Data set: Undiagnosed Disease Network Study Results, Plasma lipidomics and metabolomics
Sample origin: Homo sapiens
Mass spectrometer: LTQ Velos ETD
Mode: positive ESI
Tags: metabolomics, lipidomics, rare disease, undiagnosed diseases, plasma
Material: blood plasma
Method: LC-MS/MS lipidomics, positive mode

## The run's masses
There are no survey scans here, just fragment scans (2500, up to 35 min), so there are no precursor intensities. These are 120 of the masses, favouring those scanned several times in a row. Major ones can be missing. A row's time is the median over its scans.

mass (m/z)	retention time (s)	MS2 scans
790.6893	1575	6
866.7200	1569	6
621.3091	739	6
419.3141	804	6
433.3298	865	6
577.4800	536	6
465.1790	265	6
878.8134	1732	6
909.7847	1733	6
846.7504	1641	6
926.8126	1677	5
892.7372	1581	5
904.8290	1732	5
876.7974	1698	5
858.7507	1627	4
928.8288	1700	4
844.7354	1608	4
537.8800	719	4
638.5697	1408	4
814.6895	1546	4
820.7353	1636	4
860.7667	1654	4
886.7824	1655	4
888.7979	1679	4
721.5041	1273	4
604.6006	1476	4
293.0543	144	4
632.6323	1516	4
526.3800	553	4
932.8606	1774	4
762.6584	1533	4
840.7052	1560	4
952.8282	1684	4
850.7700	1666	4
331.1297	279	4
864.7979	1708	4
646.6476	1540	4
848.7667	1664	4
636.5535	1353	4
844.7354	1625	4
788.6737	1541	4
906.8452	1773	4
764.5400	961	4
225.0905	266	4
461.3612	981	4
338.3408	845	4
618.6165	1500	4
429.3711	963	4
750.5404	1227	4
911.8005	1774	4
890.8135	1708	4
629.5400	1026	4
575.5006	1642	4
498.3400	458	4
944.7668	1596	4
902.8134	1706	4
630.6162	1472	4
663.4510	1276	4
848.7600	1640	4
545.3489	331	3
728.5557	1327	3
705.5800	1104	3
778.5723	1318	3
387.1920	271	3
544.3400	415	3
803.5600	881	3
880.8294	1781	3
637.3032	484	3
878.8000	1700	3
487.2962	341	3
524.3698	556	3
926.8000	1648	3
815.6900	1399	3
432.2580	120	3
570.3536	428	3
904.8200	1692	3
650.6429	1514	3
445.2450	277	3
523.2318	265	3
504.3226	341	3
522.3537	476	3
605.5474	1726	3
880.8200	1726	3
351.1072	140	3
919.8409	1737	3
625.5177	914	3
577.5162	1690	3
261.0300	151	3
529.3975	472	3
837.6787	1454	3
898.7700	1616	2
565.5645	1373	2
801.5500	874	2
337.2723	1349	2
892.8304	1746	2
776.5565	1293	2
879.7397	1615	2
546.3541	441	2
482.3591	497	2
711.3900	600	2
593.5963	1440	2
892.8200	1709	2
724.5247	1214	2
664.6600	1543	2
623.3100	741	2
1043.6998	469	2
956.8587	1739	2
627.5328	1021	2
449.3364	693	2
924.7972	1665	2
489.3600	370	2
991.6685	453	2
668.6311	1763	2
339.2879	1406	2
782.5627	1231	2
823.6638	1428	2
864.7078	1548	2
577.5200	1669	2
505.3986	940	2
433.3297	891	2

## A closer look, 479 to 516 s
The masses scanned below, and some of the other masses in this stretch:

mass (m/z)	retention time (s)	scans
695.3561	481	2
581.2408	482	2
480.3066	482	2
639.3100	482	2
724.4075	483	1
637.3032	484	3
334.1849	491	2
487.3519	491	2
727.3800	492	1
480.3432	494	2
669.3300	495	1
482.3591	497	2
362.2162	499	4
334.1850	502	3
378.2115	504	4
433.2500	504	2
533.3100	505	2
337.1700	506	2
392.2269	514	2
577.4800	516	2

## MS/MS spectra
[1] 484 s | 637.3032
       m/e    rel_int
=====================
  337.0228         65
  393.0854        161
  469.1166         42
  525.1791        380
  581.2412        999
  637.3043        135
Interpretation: Tentative composition C33H51O8P2+. Another ion of the same compound would help confirm this. (p = 0.71).
Peak assignments:
  337.0228 C11H15O8P2+
  393.0854 C15H23O8P2+
  469.1166 C21H27O8P2+
  525.1791 C25H35O8P2+
  581.2412 C29H43O8P2+
  637.3043 precursor

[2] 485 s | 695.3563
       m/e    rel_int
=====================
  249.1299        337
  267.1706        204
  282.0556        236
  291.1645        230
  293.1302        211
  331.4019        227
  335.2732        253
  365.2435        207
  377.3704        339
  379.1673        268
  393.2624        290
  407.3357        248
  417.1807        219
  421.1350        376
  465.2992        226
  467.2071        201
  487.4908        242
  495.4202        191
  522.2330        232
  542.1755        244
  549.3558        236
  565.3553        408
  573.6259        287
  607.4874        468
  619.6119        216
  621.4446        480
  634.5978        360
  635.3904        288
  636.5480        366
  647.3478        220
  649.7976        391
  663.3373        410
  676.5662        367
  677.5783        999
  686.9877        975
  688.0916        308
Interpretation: Tentative composition C35H57N2O8P2+. Another ion of the same compound would help confirm this.

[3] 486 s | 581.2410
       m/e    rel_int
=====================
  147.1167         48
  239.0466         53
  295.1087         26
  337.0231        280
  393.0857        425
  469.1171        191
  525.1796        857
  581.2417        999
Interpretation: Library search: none. Formula candidates: C29H43O8P2+, score 0.19. Mass differences fit C4H8 to 525.1796. By mass alone: 147.1167 C11H15+.

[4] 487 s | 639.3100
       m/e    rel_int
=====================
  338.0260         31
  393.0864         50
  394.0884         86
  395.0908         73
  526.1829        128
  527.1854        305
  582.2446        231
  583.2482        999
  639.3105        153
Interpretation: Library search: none. Formula candidates: C34H48NaO10+, score 0.12. Mass differences fit C4H8 to 583.2482.

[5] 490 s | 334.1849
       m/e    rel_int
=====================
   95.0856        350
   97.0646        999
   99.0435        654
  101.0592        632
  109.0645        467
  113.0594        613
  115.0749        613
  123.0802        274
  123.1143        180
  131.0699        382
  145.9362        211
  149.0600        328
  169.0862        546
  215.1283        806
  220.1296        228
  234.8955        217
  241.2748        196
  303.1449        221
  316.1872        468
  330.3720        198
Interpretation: Tentative composition C15H28NO7+. This spectrum alone may not be enough to confirm it. (p = 0.82).
Peak assignments:
  95.0856 C7H11+
  97.0646 C6H9O+
  99.0435 C5H7O2+
  101.0592 C5H9O2+
  109.0645 C7H9O+
  113.0594 C6H9O2+
  115.0749 C6H11O2+
  123.0802 C8H11O+
  131.0699 C6H11O3+
  149.0600 C9H9O2+
  169.0862 C9H13O3+

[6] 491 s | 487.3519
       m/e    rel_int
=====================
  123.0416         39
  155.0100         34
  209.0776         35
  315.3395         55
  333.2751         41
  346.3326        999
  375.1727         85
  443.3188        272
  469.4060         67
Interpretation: Tentative composition C29H47N2O4+. This scan alone may not settle the call. (p = 0.74).
Peak assignments:
  333.2751 C17H37N2O4+
  346.3326 C23H42N2+•

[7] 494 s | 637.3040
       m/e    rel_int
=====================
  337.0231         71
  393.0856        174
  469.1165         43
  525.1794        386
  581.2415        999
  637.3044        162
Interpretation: Tentative composition C33H51O8P2+. Another ion of the same compound would help confirm this. (p = 0.69).
Peak assignments:
  337.0231 C11H15O8P2+
  393.0856 C15H23O8P2+
  469.1165 C21H27O8P2+
  525.1794 C25H35O8P2+
  581.2415 C29H43O8P2+
  637.3044 precursor

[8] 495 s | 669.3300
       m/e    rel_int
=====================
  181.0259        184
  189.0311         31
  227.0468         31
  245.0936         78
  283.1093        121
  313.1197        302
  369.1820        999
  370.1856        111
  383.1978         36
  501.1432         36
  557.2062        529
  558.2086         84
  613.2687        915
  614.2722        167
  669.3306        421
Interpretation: Formula only (level 4): ion C36H42FN8O4+; adduct uncertain.
Peak assignments:
  557.2062 C28H26FN8O4+
  613.2687 C32H34FN8O4+
  669.3306 precursor

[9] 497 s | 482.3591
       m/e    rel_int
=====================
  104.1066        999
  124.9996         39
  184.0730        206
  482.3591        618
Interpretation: Probably LPC O-16:0, C24H52NO6P, as [M+H]+. (p = 0.84).
Peak assignments:
  104.1066 C5H14NO+
  184.0730 C5H15NO4P+
  482.3591 precursor

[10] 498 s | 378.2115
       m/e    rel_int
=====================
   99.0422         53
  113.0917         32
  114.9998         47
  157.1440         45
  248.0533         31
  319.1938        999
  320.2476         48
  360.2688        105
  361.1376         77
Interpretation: Tentative composition C17H32NO8+. This scan alone may not settle the call. Much of the strong signal is not assigned to this ion.

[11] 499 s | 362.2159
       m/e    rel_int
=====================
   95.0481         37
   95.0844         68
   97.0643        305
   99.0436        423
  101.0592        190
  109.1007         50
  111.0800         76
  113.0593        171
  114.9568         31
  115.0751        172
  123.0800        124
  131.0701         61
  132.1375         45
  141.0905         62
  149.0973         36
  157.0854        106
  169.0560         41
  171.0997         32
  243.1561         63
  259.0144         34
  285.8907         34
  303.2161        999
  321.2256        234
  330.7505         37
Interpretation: Ion C17H32NO7+, likely [M+NH4]+ of C17H28O7; structure open. This scan alone may not settle the call. (p = 0.75).
Peak assignments:
  95.0844 C7H11+
  97.0643 C6H9O+
  99.0436 C5H7O2+
  101.0592 C5H9O2+
  109.1007 C8H13+
  111.0800 C7H11O+
  113.0593 C6H9O2+
  115.0751 C6H11O2+
  123.0800 C8H11O+
  131.0701 C6H11O3+
  141.0905 C8H13O2+
  157.0854 C8H13O3+
  303.2161 C16H31O5+

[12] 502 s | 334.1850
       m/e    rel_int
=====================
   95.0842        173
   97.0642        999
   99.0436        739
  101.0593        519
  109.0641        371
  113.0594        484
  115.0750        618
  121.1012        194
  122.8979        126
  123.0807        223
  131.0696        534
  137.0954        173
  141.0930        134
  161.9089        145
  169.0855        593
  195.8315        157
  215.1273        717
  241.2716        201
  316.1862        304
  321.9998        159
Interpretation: Tentative composition C15H28NO7+. This spectrum alone may not be enough to confirm it. (p = 0.82).
Peak assignments:
  97.0642 C6H9O+
  99.0436 C5H7O2+
  101.0593 C5H9O2+
  109.0641 C7H9O+
  113.0594 C6H9O2+
  115.0750 C6H11O2+
  121.1012 C9H13+
  123.0807 C8H11O+
  131.0696 C6H11O3+
  137.0954 C9H13O+
  169.0855 C9H13O3+
  215.1273 C11H19O4+

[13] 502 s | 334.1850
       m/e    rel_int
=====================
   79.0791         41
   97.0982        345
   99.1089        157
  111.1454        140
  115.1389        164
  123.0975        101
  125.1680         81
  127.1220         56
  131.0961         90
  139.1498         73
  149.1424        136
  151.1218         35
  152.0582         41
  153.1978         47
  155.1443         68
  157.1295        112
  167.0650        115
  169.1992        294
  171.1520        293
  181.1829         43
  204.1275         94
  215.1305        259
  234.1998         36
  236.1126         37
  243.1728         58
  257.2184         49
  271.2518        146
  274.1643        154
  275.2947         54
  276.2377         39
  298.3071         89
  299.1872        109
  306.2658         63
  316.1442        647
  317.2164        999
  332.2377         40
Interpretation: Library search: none. No confident formula. Mass differences fit C2H4O2 to 274.1643. By mass alone: 127.1220 C7H15N2+.

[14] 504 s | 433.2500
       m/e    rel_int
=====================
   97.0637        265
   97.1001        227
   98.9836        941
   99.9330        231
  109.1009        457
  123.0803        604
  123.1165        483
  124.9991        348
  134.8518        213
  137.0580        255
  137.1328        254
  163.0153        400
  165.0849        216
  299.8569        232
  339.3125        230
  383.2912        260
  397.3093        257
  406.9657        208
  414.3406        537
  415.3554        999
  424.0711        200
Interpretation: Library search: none. No confident formula. By mass alone: 137.1328 C10H17+, 123.1165 C9H15+, 123.0803 C8H11O+, 109.1009 C8H13+.

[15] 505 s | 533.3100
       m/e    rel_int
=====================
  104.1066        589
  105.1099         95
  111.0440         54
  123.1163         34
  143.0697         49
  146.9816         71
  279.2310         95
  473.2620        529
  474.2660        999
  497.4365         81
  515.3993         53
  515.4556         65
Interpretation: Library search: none. No confident formula. By mass alone: 111.0440 C6H7O2+, 104.1066 C5H14NO+.

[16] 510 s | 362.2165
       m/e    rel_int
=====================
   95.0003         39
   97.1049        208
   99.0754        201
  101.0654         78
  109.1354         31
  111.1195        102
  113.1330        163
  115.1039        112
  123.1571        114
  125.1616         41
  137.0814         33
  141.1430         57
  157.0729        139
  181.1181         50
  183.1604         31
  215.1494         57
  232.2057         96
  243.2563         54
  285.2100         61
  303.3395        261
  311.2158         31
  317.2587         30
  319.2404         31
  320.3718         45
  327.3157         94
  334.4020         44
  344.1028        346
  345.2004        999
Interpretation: The ion is C17H32NO7+. This scan alone may not settle the call.

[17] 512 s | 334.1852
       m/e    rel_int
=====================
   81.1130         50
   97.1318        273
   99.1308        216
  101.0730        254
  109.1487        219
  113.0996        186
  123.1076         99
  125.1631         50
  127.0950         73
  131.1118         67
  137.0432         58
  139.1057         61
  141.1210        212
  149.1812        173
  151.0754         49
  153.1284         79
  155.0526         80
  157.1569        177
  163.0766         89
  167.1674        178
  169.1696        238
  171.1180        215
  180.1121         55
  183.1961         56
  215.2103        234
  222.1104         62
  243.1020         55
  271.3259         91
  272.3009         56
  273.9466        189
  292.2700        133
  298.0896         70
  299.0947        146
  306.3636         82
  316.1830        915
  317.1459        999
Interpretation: Tentative composition C15H28NO7+. This scan alone may not settle the call.

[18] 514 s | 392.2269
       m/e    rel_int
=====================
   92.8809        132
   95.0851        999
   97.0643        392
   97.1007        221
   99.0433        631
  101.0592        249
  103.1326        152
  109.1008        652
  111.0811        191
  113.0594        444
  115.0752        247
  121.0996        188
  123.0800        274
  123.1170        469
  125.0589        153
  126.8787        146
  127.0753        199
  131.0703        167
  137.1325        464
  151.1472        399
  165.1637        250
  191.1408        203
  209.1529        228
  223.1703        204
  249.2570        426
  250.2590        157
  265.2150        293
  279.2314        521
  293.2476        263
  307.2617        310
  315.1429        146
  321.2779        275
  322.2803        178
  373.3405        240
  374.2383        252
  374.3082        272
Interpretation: Tentative composition C18H34NO8+. This spectrum alone may not be enough to confirm it. (p = 0.64).
Peak assignments:
  95.0851 C7H11+
  97.0643 C6H9O+
  97.1007 C7H13+
  99.0433 C5H7O2+
  101.0592 C5H9O2+
  109.1008 C8H13+
  111.0811 C7H11O+
  113.0594 C6H9O2+
  115.0752 C6H11O2+
  123.0800 C8H11O+
  123.1170 C9H15+
  125.0589 C7H9O2+
  127.0753 C7H11O2+
  131.0703 C6H11O3+
  137.1325 C10H17+
  151.1472 C11H19+
  165.1637 C12H21+
  209.1529 C13H21O2+
  265.2150 C17H29O2+
  315.1429 C15H23O7+

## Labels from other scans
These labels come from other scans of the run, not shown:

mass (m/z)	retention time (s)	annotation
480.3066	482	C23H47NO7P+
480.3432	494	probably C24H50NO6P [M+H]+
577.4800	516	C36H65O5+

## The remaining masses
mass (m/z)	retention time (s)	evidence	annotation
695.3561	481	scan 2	tentatively C35H57N2O8P2+
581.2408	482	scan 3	not assigned
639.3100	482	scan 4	not assigned
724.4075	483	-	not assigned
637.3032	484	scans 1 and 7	tentatively C33H51O8P2+
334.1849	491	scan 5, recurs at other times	tentatively C15H28NO7+ (perhaps background, or a peak's tail)
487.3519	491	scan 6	tentatively C29H47N2O4+
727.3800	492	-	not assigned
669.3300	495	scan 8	C36H42FN8O4+
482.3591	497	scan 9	likely LPC O-16:0, C24H52NO6P [M+H]+
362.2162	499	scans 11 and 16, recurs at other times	probably C17H28O7 [M+NH4]+ (perhaps background, or a peak's tail)
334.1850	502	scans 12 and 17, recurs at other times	tentatively C15H28NO7+ (perhaps background, or a peak's tail)
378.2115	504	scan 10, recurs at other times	tentatively C17H32NO8+ (the spectrum may be mixed) (perhaps background, or a peak's tail)
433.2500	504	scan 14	not assigned
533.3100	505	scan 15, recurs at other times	not assigned (perhaps background, or a peak's tail)
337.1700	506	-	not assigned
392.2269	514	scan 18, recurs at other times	tentatively C18H34NO8+ (perhaps background, or a peak's tail)